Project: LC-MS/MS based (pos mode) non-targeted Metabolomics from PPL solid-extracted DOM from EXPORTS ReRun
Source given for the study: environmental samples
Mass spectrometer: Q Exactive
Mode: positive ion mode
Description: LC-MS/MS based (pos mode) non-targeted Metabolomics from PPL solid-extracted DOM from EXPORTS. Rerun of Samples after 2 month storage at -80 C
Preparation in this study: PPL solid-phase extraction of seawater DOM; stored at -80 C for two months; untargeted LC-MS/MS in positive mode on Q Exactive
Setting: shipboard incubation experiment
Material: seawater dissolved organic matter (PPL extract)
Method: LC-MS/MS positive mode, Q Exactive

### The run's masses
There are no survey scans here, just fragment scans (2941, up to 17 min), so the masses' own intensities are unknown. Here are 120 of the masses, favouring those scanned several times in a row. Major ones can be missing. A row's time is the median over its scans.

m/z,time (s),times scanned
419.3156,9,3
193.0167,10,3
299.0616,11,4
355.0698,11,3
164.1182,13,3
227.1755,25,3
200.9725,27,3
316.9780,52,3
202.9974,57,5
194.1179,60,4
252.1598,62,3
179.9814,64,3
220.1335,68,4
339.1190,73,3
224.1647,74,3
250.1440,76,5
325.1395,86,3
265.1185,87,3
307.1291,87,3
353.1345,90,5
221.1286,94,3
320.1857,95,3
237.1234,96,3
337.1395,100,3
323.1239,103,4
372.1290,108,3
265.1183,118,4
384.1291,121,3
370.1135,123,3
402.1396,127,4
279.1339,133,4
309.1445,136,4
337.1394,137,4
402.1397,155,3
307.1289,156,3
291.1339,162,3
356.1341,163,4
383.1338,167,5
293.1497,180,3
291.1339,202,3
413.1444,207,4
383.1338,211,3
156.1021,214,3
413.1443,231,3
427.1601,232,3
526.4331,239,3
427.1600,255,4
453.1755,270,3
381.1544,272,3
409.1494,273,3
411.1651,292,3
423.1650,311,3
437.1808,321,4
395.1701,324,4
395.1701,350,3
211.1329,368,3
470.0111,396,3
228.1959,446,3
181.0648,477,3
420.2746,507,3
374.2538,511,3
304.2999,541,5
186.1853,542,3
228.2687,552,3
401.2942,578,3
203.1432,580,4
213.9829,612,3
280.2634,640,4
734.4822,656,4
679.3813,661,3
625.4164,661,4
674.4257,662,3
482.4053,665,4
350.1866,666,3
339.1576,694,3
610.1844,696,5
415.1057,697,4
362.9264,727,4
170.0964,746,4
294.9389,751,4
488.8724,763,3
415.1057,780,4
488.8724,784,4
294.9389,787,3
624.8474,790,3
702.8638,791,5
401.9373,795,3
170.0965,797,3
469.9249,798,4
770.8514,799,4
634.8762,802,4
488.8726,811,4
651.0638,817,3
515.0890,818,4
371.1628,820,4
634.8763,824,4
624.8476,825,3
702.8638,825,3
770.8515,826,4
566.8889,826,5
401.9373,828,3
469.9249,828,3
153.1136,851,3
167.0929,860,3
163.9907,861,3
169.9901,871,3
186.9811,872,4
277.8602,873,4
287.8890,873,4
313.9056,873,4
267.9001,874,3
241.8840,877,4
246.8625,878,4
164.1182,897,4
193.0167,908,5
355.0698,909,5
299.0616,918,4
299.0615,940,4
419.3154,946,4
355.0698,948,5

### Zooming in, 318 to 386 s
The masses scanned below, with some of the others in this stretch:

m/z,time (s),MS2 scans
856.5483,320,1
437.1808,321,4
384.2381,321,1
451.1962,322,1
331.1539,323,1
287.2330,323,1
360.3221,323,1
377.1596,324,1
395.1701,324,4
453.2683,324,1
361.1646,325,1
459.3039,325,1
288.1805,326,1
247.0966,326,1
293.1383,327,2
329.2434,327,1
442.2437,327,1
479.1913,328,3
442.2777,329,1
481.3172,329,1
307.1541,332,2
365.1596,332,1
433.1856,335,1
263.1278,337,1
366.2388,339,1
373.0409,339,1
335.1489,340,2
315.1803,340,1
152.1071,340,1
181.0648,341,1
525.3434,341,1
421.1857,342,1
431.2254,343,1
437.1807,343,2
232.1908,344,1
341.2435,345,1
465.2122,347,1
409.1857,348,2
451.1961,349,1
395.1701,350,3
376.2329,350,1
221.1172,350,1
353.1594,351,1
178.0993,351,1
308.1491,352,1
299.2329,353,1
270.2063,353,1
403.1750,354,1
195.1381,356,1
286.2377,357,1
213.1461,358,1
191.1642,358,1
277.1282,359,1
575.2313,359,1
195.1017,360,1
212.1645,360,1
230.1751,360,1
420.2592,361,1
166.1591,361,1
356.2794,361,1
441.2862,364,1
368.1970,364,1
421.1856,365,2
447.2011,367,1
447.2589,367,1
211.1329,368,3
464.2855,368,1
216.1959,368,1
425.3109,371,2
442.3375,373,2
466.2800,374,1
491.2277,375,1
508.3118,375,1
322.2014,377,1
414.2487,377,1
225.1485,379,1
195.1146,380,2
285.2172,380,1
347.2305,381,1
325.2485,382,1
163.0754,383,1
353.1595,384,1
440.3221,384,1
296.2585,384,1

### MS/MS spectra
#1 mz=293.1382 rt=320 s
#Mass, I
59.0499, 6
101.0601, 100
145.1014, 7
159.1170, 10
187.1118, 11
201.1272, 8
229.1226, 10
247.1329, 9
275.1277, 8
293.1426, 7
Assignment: Composition C16H21O5+; not identified further.
Peak formulas, by exact mass: m/z 59.0499 C3H7O+; m/z 101.0601 C5H9O2+; m/z 145.1014 C11H13+; m/z 159.1170 C12H15+; m/z 187.1118 C13H15O+; m/z 201.1272 C14H17O+; m/z 229.1226 C15H17O2+; m/z 247.1329 C15H19O3+; m/z 275.1277 C16H19O4+; m/z 293.1426 C16H21O5+ precursor

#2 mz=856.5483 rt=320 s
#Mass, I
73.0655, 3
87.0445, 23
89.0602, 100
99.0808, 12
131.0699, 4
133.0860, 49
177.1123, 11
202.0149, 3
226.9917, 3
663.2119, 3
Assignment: Best ion formula, uncertain: C38H82NO19+. Likely class: Organooxygen compounds.
Peak formulas, by exact mass: m/z 87.0445 C4H7O2+; m/z 89.0602 C4H9O2+; m/z 99.0808 C6H11O+; m/z 131.0699 C6H11O3+; m/z 133.0860 C6H13O3+; m/z 177.1123 C8H17O4+
Chance of each structure for C38H78O19 [M+NH4]+: 0.08 CCC(CO)(COCCOCCOCCOCCOCCOCCOCCOCCO)COCCOCCOCCOCCOCCOCCOCCOCCO (in silico); 0.04 OCCOCCOCCOCCOCCOCCOCCOCCOCCCCOCCOCCOCCOCCOCCOCCOCCOCCOCCO; 0.88 not listed

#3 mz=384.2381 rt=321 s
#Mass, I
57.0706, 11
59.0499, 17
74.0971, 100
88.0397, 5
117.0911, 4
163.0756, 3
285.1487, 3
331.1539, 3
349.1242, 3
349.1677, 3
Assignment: Best ion formula, uncertain: C20H34NO6+.
Peak formulas, by exact mass: m/z 57.0706 C4H9+; m/z 59.0499 C3H7O+; m/z 74.0971 C4H12N+; m/z 88.0397 C3H6NO2+

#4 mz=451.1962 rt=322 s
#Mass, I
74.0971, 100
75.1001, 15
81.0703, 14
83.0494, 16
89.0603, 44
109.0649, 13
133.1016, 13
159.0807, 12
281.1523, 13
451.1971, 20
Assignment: Best ion formula, uncertain: C23H31O9+. This scan alone may not settle the call.
Peak formulas, by exact mass: m/z 81.0703 C6H9+; m/z 83.0494 C5H7O+; m/z 89.0603 C4H9O2+; m/z 109.0649 C7H9O+; m/z 133.1016 C10H13+; m/z 159.0807 C11H11O+; m/z 451.1971 C23H31O9+ precursor

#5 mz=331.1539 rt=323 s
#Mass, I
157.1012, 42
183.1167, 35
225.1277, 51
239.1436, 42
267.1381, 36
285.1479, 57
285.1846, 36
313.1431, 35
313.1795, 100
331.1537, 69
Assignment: Composition C19H23O5+; not identified further.
Peak formulas, by exact mass: m/z 157.1012 C12H13+; m/z 183.1167 C14H15+; m/z 225.1277 C16H17O+; m/z 239.1436 C17H19O+; m/z 267.1381 C18H19O2+; m/z 331.1537 C19H23O5+ precursor

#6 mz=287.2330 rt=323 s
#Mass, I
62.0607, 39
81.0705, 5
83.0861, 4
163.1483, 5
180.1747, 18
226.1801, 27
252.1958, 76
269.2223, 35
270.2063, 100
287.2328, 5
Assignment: Likely formula C15H30N2O3 ([M+H]+, ion C15H31N2O3+).
Peak formulas, by exact mass: m/z 62.0607 C2H8NO+; m/z 81.0705 C6H9+; m/z 83.0861 C6H11+; m/z 163.1483 C12H19+; m/z 180.1747 C12H22N+; m/z 226.1801 C13H24NO2+; m/z 252.1958 C15H26NO2+; m/z 269.2223 C15H29N2O2+; m/z 270.2063 C15H28NO3+; m/z 287.2328 C15H31N2O3+ precursor
Chance of each structure for C15H30N2O3 [M+H]+: 0.13 NC(=O)CCCCCCCCCCCC(=O)NCCO (in silico); 0.87 not listed

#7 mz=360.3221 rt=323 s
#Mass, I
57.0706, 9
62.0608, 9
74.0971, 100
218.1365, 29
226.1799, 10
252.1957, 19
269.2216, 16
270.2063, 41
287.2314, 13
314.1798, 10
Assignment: By mass alone: 74.0971 C4H12N+. No formula scored well. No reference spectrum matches.

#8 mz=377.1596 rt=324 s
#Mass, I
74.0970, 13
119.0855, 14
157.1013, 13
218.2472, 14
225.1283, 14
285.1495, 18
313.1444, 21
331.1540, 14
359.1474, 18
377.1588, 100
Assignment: Composition C20H25O7+; not identified further.
Peak formulas, by exact mass: m/z 119.0855 C9H11+; m/z 157.1013 C12H13+; m/z 225.1283 C16H17O+; m/z 285.1495 C18H21O3+; m/z 313.1444 C19H21O4+; m/z 331.1540 C19H23O5+; m/z 377.1588 C20H25O7+ precursor

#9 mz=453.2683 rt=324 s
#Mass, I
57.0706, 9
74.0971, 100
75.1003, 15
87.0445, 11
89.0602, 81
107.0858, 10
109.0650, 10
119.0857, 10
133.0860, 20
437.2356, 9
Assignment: By mass alone: 133.0860 C6H13O3+, 119.0857 C9H11+, 109.0650 C7H9O+, 107.0858 C8H11+, 89.0602 C4H9O2+, 87.0445 C4H7O2+, 74.0971 C4H12N+. Possible markers: 133.0860 (polyethylene glycol unit), 89.0602 (polyethylene glycol unit). No formula scored well. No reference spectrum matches.

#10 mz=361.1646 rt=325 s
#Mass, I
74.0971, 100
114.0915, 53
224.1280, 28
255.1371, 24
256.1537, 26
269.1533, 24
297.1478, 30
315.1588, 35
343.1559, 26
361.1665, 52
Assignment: Likely formula C20H24O6 ([M+H]+, ion C20H25O6+).

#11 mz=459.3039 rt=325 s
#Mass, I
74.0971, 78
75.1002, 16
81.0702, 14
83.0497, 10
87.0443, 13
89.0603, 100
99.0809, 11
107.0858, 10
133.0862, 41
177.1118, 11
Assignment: By mass alone: 133.0862 C6H13O3+, 107.0858 C8H11+, 99.0809 C6H11O+, 89.0603 C4H9O2+, 87.0443 C4H7O2+, 83.0497 C5H7O+, 81.0702 C6H9+, 74.0971 C4H12N+. Possible markers: 133.0862 (polyethylene glycol unit), 89.0603 (polyethylene glycol unit). No formula scored well. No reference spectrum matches.

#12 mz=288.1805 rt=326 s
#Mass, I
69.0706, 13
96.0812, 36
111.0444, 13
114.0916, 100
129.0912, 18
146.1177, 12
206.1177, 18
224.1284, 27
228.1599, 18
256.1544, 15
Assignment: Likely formula C14H25NO5 ([M+H]+, ion C14H26NO5+). Likely class: Fatty Acyls.
Peak formulas, by exact mass: m/z 69.0706 C5H9+; m/z 96.0812 C6H10N+; m/z 111.0444 C6H7O2+; m/z 114.0916 C6H12NO+; m/z 129.0912 C7H13O2+; m/z 146.1177 C7H16NO2+; m/z 206.1177 C12H16NO2+; m/z 224.1284 C12H18NO3+; m/z 228.1599 C12H22NO3+; m/z 256.1544 C13H22NO4+
Chance of each structure for C14H25NO5 [M+H]+: 0.10 COC(=O)CCCCCNC(=O)CCCCCC(=O)O (in silico); 0.05 COC(=O)CCCCCNC(=O)CCCCC(=O)OC (in silico); 0.85 not listed

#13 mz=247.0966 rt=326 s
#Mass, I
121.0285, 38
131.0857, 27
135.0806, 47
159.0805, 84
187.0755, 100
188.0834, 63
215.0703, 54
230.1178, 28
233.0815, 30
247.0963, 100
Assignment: Composition C14H15O4+; not identified further.
Peak formulas, by exact mass: m/z 121.0285 C7H5O2+; m/z 131.0857 C10H11+; m/z 135.0806 C9H11O+; m/z 159.0805 C11H11O+; m/z 187.0755 C12H11O2+; m/z 188.0834 C12H12O2+•; m/z 215.0703 C13H11O3+; m/z 233.0815 C13H13O4+; m/z 247.0963 C14H15O4+ precursor

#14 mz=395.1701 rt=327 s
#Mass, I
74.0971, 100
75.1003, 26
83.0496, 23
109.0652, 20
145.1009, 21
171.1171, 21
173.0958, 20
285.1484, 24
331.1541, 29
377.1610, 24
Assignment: Likely formula C20H26O8 ([M+H]+, ion C20H27O8+).
Peak formulas, by exact mass: m/z 83.0496 C5H7O+; m/z 109.0652 C7H9O+; m/z 145.1009 C11H13+; m/z 171.1171 C13H15+; m/z 173.0958 C12H13O+; m/z 285.1484 C18H21O3+; m/z 331.1541 C19H23O5+; m/z 377.1610 C20H25O7+
Chance of each structure for C20H26O8 [M+H]+: 0.10 Glaucarubolone, CC1=CC(=O)C(O)C2(C)C1CC1OC(=O)C(O)C3C(C)C(O)C4(O)OCC13C42; 0.04 CC1COC2C1C13OC4OC(=O)CC45C(C(C)(C)C)C(O)C(OC1=O)C35C2O; 0.03 CC1COC2C(O)C34C5CC(C(C)(C)C)C36CC(=O)OC6OC4(C(=O)O5)C12O; 0.83 not listed

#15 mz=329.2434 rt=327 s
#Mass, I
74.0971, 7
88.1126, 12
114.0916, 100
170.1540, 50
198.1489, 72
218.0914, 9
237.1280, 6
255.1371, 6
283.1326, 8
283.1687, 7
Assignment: Likely formula C17H32N2O4 ([M+H]+, ion C17H33N2O4+).
Peak formulas, by exact mass: m/z 74.0971 C4H12N+; m/z 88.1126 C5H14N+; m/z 114.0916 C6H12NO+; m/z 170.1540 C10H20NO+; m/z 198.1489 C11H20NO2+

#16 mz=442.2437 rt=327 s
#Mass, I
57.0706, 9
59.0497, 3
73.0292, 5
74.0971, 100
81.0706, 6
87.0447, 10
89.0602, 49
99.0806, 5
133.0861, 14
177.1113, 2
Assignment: Best ion formula, uncertain: C22H36NO8+.
Peak formulas, by exact mass: m/z 57.0706 C4H9+; m/z 73.0292 C3H5O2+; m/z 81.0706 C6H9+; m/z 87.0447 C4H7O2+; m/z 89.0602 C4H9O2+; m/z 99.0806 C6H11O+; m/z 133.0861 C6H13O3+

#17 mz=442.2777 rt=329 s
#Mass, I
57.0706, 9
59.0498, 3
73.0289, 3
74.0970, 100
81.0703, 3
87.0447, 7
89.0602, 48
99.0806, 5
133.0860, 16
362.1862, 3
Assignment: By mass alone: 133.0860 C6H13O3+, 99.0806 C6H11O+, 89.0602 C4H9O2+, 87.0447 C4H7O2+, 74.0970 C4H12N+. Possible markers: 133.0860 (polyethylene glycol unit), 89.0602 (polyethylene glycol unit). Formula candidates: C21H41NNaO7+ 0.24. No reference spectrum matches.

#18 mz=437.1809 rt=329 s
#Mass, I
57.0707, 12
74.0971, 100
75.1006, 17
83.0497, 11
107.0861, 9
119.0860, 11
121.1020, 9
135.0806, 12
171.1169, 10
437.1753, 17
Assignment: Best ion formula, uncertain: C22H29O9+. Much of the strong signal is not assigned to this ion.

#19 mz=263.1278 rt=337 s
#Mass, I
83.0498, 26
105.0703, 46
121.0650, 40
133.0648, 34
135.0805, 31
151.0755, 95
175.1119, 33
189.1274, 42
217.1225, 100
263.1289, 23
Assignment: Composition C15H19O4+; not identified further.
Peak formulas, by exact mass: m/z 83.0498 C5H7O+; m/z 105.0703 C8H9+; m/z 121.0650 C8H9O+; m/z 133.0648 C9H9O+; m/z 135.0805 C9H11O+; m/z 151.0755 C9H11O2+; m/z 175.1119 C12H15O+; m/z 189.1274 C13H17O+; m/z 217.1225 C14H17O2+; m/z 263.1289 C15H19O4+ precursor

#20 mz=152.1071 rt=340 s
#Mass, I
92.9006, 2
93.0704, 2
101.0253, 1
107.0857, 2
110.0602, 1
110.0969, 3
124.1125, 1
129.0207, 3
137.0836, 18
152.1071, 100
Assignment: Likely formula C9H13NO ([M+H]+, ion C9H14NO+).
Peak formulas, by exact mass: m/z 93.0704 C7H9+; m/z 107.0857 C8H11+; m/z 110.0602 C6H8NO+; m/z 110.0969 C7H12N+; m/z 124.1125 C8H14N+; m/z 137.0836 C8H11NO+•; m/z 152.1071 C9H14NO+ precursor

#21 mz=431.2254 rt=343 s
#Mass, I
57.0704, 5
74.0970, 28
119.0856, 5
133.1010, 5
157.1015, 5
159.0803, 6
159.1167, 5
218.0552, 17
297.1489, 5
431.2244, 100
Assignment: By mass alone: 157.1015 C12H13+, 119.0856 C9H11+, 74.0970 C4H12N+, 57.0704 C4H9+. No formula scored well. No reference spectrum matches.

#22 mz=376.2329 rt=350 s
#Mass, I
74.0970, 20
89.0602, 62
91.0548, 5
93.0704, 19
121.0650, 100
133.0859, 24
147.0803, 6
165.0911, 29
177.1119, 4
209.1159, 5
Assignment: Composition C18H34NO7+; not identified further. Likely class: Phenol ethers.
Peak formulas, by exact mass: m/z 89.0602 C4H9O2+; m/z 91.0548 C7H7+; m/z 93.0704 C7H9+; m/z 121.0650 C8H9O+; m/z 133.0859 C6H13O3+; m/z 147.0803 C10H11O+; m/z 165.0911 C10H13O2+

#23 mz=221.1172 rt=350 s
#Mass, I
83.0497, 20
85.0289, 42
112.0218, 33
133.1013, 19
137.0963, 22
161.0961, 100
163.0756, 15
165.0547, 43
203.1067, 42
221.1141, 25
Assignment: Composition C13H17O3+; not identified further.
Peak formulas, by exact mass: m/z 83.0497 C5H7O+; m/z 85.0289 C4H5O2+; m/z 133.1013 C10H13+; m/z 137.0963 C9H13O+; m/z 161.0961 C11H13O+; m/z 163.0756 C10H11O2+; m/z 165.0547 C9H9O3+; m/z 203.1067 C13H15O2+

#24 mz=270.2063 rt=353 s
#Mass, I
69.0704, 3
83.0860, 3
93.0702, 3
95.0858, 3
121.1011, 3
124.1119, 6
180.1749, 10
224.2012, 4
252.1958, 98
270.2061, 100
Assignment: Composition C15H28NO3+; not identified further.
Peak formulas, by exact mass: m/z 124.1119 C8H14N+; m/z 180.1749 C12H22N+; m/z 252.1958 C15H26NO2+; m/z 270.2061 C15H28NO3+ precursor

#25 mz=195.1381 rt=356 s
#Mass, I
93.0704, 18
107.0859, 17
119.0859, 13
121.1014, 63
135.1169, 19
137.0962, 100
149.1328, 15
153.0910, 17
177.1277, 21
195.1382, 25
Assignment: Composition C12H19O2+; not identified further.
Peak formulas, by exact mass: m/z 93.0704 C7H9+; m/z 107.0859 C8H11+; m/z 119.0859 C9H11+; m/z 121.1014 C9H13+; m/z 135.1169 C10H15+; m/z 137.0962 C9H13O+; m/z 149.1328 C11H17+; m/z 153.0910 C9H13O2+; m/z 177.1277 C12H17O+; m/z 195.1382 C12H19O2+ precursor

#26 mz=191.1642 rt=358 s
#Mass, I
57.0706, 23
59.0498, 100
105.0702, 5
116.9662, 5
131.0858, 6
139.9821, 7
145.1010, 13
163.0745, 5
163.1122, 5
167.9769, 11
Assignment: Likely formula C10H22O3 ([M+H]+, ion C10H23O3+). Likely class: Organooxygen compounds.
Peak formulas, by exact mass: m/z 57.0706 C4H9+; m/z 59.0498 C3H7O+

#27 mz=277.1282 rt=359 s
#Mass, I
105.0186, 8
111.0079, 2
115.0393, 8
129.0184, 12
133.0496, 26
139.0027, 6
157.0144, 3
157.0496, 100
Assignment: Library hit: Triethyl citrate; C12H20O7; [M+H]+; CCOC(=O)CC(O)(CC(=O)OCC)C(=O)OCC. Stereochemistry is not determined. Belongs to Organic acids and derivatives / Carboxylic acids and derivatives.
Peak formulas, by exact mass: m/z 105.0186 C3H5O4+; m/z 111.0079 C5H3O3+; m/z 115.0393 C5H7O3+; m/z 129.0184 C5H5O4+; m/z 133.0496 C5H9O4+; m/z 157.0496 C7H9O4+

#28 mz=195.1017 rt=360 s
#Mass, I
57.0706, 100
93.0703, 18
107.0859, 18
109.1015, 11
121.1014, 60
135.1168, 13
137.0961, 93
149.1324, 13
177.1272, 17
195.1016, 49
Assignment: Likely formula C11H14O3 ([M+H]+, ion C11H15O3+).
Peak formulas, by exact mass: m/z 57.0706 C4H9+; m/z 93.0703 C7H9+; m/z 107.0859 C8H11+; m/z 109.1015 C8H13+; m/z 121.1014 C9H13+; m/z 137.0961 C9H13O+; m/z 195.1016 C11H15O3+ precursor

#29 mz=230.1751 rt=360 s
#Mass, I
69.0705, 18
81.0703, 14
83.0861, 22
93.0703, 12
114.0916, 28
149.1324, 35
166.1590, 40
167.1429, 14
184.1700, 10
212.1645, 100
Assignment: Likely formula C12H23NO3 ([M+H]+, ion C12H24NO3+). Likely class: Fatty Acyls.
Peak formulas, by exact mass: m/z 69.0705 C5H9+; m/z 81.0703 C6H9+; m/z 83.0861 C6H11+; m/z 93.0703 C7H9+; m/z 114.0916 C6H12NO+; m/z 149.1324 C11H17+; m/z 166.1590 C11H20N+; m/z 167.1429 C11H19O+; m/z 184.1700 C11H22NO+; m/z 212.1645 C12H22NO2+
Chance of each structure for C12H23NO3 [M+H]+: 0.21 12-amino-12-oxododecanoic acid, NC(=O)CCCCCCCCCCC(=O)O (in silico); 0.79 not listed

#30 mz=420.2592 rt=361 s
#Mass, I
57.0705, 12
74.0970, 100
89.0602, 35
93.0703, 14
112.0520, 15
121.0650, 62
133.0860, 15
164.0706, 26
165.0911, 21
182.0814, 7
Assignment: Composition C20H38NO8+; not identified further. Likely class: Phenol ethers.
Peak formulas, by exact mass: m/z 57.0705 C4H9+; m/z 89.0602 C4H9O2+; m/z 93.0703 C7H9+; m/z 121.0650 C8H9O+; m/z 133.0860 C6H13O3+; m/z 164.0706 C9H10NO2+; m/z 165.0911 C10H13O2+; m/z 182.0814 C9H12NO3+

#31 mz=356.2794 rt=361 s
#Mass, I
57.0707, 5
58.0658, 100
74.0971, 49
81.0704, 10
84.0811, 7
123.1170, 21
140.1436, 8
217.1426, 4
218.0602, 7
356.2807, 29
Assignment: Likely formula C20H37NO4 ([M+H]+, ion C20H38NO4+). Likely class: Fatty Acyls.
Peak formulas, by exact mass: m/z 57.0707 C4H9+; m/z 58.0658 C3H8N+; m/z 74.0971 C4H12N+; m/z 81.0704 C6H9+; m/z 84.0811 C5H10N+; m/z 123.1170 C9H15+; m/z 140.1436 C9H18N+; m/z 356.2807 C20H38NO4+ precursor
Chance of each structure for C20H37NO4 [M+H]+: 0.11 COC(=O)CCCCCCCCC(=O)OC1CC(C)(C)NC(C)(C)C1 (in silico); 0.03 CCC(C)(CC(C)(C)C(=O)OC)C(=O)OC1CC(C)(C)NC(C)(C)C1; 0.86 not listed

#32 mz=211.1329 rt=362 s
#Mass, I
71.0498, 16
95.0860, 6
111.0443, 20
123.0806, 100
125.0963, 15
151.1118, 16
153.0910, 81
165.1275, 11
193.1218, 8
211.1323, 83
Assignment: Composition C12H19O3+; not identified further.
Peak formulas, by exact mass: m/z 71.0498 C4H7O+; m/z 95.0860 C7H11+; m/z 111.0443 C6H7O2+; m/z 123.0806 C8H11O+; m/z 125.0963 C8H13O+; m/z 151.1118 C10H15O+; m/z 153.0910 C9H13O2+; m/z 165.1275 C11H17O+; m/z 211.1323 C12H19O3+ precursor

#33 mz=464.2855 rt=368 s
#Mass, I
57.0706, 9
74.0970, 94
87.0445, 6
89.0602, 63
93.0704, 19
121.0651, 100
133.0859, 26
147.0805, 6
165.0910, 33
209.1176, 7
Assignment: Composition C22H42NO9+; not identified further. Likely class: Phenol ethers.
Peak formulas, by exact mass: m/z 57.0706 C4H9+; m/z 87.0445 C4H7O2+; m/z 89.0602 C4H9O2+; m/z 93.0704 C7H9+; m/z 121.0651 C8H9O+; m/z 133.0859 C6H13O3+; m/z 147.0805 C10H11O+; m/z 165.0910 C10H13O2+; m/z 209.1176 C12H17O3+

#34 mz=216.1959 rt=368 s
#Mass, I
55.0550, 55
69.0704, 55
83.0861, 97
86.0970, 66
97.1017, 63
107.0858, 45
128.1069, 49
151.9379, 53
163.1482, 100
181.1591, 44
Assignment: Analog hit: 12-Hydroxy lauric acid | O=C(O)CCCCCCCCCCCO | [M+H]+ | delta -0.9840 | +HN -O. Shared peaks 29, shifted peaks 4. Likely C12H25NO2, observed as [M+H]+. Probably O replaced by NH (such as acid to amide); the site is not known. The link is tentative.
Peak formulas, by exact mass: m/z 55.0550 C4H7+; m/z 69.0704 C5H9+; m/z 83.0861 C6H11+; m/z 97.1017 C7H13+; m/z 107.0858 C8H11+; m/z 128.1069 C7H14NO+; m/z 163.1482 C12H19+; m/z 181.1591 C12H21O+

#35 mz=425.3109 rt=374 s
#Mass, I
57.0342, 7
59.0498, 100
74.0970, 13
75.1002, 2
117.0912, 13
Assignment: Best structure, with high confidence: PPG (7), CC(O)COC(C)COC(C)COC(C)COC(C)COC(C)COC(C)CO (C21H44O8, [M+H]+). Likely class: Organooxygen compounds.
Peak formulas, by exact mass: m/z 57.0342 C3H5O+; m/z 59.0498 C3H7O+; m/z 117.0912 C6H13O2+
Chance of each structure for C21H44O8 [M+H]+: 0.96 PPG (7), CC(O)COC(C)COC(C)COC(C)COC(C)COC(C)COC(C)CO; 0.04 not listed

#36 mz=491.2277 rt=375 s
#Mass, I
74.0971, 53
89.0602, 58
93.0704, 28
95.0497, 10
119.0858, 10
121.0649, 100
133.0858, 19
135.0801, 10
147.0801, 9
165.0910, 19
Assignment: Best ion formula, uncertain: C26H35O9+.
Peak formulas, by exact mass: m/z 89.0602 C4H9O2+; m/z 93.0704 C7H9+; m/z 95.0497 C6H7O+; m/z 119.0858 C9H11+; m/z 121.0649 C8H9O+; m/z 133.0858 C6H13O3+; m/z 135.0801 C9H11O+; m/z 147.0801 C10H11O+; m/z 165.0910 C10H13O2+

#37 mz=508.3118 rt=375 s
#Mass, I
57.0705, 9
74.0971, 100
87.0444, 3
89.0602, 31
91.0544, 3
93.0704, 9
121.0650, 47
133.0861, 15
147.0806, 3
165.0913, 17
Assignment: Composition C24H46NO10+; not identified further. Likely class: Phenol ethers.
Peak formulas, by exact mass: m/z 57.0705 C4H9+; m/z 89.0602 C4H9O2+; m/z 93.0704 C7H9+; m/z 121.0650 C8H9O+; m/z 133.0861 C6H13O3+; m/z 165.0913 C10H13O2+

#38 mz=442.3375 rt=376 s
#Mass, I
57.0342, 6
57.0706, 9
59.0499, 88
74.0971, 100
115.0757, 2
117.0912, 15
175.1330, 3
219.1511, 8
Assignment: Appears at about the same time as scan 35, and together they fit one molecule, C21H44O8, as [M+H]+ there and [M+NH4]+ here. The ion is then C21H48NO8+.
Peak formulas, by exact mass: m/z 57.0342 C3H5O+; m/z 57.0706 C4H9+; m/z 59.0499 C3H7O+; m/z 117.0912 C6H13O2+

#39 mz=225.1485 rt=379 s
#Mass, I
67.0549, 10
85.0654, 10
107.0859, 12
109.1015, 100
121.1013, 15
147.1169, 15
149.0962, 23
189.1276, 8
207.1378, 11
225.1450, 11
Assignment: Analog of 7-methylidene-10-oxo-4-propan-2-ylundec-5-enoic acid (C=C(C=CC(CCC(=O)O)C(C)C)CCC(C)=O); mass difference -28.0313, -C2H4. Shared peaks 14, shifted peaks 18. Ion C13H21O3+, neutral C13H20O3. The scaffold is a hypothesis.
Peak formulas, by exact mass: m/z 67.0549 C5H7+; m/z 85.0654 C5H9O+; m/z 107.0859 C8H11+; m/z 109.1015 C8H13+; m/z 121.1013 C9H13+; m/z 147.1169 C11H15+; m/z 149.0962 C10H13O+; m/z 189.1276 C13H17O+; m/z 207.1378 C13H19O2+

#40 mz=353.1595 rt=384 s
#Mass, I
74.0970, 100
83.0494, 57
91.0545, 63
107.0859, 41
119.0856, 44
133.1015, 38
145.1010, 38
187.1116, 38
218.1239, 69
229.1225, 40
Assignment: Best ion formula, uncertain: C18H25O7+.
Peak formulas, by exact mass: m/z 83.0494 C5H7O+; m/z 91.0545 C7H7+; m/z 107.0859 C8H11+; m/z 119.0856 C9H11+; m/z 133.1015 C10H13+; m/z 145.1010 C11H13+; m/z 187.1116 C13H15O+; m/z 229.1225 C15H17O2+

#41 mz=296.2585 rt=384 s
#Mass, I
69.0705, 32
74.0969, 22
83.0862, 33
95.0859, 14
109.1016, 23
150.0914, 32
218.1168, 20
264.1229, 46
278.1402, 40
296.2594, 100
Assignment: Best ion formula, uncertain: C18H34NO2+.
Peak formulas, by exact mass: m/z 69.0705 C5H9+; m/z 74.0969 C4H12N+; m/z 83.0862 C6H11+; m/z 95.0859 C7H11+; m/z 109.1016 C8H13+; m/z 150.0914 C9H12NO+; m/z 296.2594 C18H34NO2+ precursor

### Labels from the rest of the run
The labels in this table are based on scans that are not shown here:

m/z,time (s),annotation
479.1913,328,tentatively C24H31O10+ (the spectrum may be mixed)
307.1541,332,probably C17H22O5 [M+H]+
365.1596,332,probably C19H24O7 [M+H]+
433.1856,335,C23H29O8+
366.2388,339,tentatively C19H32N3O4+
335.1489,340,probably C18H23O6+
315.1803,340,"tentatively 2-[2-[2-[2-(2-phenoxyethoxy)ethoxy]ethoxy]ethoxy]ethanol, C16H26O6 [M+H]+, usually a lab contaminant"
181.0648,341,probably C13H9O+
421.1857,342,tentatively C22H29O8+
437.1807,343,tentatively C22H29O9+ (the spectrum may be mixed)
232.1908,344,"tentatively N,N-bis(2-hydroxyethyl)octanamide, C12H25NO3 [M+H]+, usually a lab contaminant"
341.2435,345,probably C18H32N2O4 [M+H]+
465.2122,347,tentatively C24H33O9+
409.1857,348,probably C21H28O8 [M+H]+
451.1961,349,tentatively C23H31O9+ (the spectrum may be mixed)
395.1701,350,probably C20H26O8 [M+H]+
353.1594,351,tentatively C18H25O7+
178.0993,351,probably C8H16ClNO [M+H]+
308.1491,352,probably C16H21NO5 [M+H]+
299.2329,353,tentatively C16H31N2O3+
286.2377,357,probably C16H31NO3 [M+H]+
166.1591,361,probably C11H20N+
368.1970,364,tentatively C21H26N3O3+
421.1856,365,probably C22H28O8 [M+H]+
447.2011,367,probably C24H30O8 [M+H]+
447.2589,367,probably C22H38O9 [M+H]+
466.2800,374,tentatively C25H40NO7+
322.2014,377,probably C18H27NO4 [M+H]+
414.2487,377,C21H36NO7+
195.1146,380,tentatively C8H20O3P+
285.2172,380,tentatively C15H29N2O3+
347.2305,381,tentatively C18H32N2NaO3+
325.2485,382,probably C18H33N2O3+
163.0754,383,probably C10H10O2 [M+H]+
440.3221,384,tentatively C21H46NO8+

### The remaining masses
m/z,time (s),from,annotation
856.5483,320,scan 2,"tentatively C38H82NO19+, in a PEG-type series, so probably a contaminant"
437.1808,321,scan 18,tentatively C22H29O9+ (the spectrum may be mixed)
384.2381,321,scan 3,tentatively C20H34NO6+
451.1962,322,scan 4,tentatively C23H31O9+
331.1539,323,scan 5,C19H23O5+
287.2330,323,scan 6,probably C15H30N2O3 [M+H]+
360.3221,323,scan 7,unassigned
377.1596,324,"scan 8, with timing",probably [M+H-H2O]+ of the molecule that gives 395.1701 (C20H26O8)
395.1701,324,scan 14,probably C20H26O8 [M+H]+
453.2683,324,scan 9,unassigned
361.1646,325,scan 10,probably C20H24O6 [M+H]+
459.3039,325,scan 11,unassigned
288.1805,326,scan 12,probably C14H25NO5 [M+H]+
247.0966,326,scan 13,C14H15O4+
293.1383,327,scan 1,C16H21O5+
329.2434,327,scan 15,probably C17H32N2O4 [M+H]+
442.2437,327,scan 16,tentatively C22H36NO8+
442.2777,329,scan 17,unassigned
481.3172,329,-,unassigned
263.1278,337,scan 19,C15H19O4+
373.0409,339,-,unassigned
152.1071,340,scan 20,probably C9H13NO [M+H]+
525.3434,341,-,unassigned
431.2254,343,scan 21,unassigned
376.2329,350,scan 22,"C18H34NO7+, in a PEG-type series, so probably a contaminant"
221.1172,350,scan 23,C13H17O3+
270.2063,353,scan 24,C15H28NO3+
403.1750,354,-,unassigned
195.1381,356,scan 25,C12H19O2+
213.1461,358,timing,probably [M+Na]+ of the molecule that gives 191.1642 (C10H22O3)
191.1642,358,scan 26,probably C10H22O3 [M+H]+
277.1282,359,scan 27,"putatively Triethyl citrate, C12H20O7 [M+H]+, usually a lab contaminant"
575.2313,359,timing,"probably [2M+Na]+ of the molecule that gives 277.1282 (putatively Triethyl citrate), usually a lab contaminant"
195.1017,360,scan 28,probably C11H14O3 [M+H]+
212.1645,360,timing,probably [M+H-H2O]+ of the molecule that gives 230.1751 (C12H23NO3)
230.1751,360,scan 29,probably C12H23NO3 [M+H]+
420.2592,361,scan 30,"C20H38NO8+, in a PEG-type series, so probably a contaminant"
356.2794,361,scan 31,probably C20H37NO4 [M+H]+
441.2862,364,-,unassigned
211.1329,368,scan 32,C12H19O3+
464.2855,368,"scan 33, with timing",probably [M+NH4]+ of the molecule that gives 447.2589 (C22H38O9)
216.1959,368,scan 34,probably C12H25NO2 [M+H]+
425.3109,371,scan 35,"PPG (7), C21H44O8 [M+H]+, usually a lab contaminant"
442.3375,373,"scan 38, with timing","probably [M+NH4]+ of the molecule that gives 425.3109 (PPG (7)), usually a lab contaminant"
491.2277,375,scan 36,tentatively C26H35O9+
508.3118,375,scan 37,"C24H46NO10+, in a PEG-type series, so probably a contaminant"
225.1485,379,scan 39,C13H21O3+
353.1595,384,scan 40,tentatively C18H25O7+
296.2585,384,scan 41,tentatively C18H34NO2+

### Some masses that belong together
- At 324 s, 2 masses probably come from one molecule, C20H26O8: 395.1701 [M+H]+ and 377.1596 [M+H-H2O]+.
- At 358 s, 2 masses probably come from one molecule, C10H22O3: 191.1642 [M+H]+ and 213.1461 [M+Na]+.
- At 359 s, 2 masses probably come from one molecule, putatively Triethyl citrate (C12H20O7), usually a lab contaminant: 277.1282 [M+H]+ and 575.2313 [2M+Na]+.
- At 360 s, 2 masses probably come from one molecule, C12H23NO3: 230.1751 [M+H]+ and 212.1645 [M+H-H2O]+.
- At 367 s, 2 masses probably come from one molecule, C22H38O9: 447.2589 [M+H]+ and 464.2855 [M+NH4]+.
- At 371 s, 2 masses probably come from one molecule, PPG (7) (C21H44O8), usually a lab contaminant: 425.3109 [M+H]+ and 442.3375 [M+NH4]+.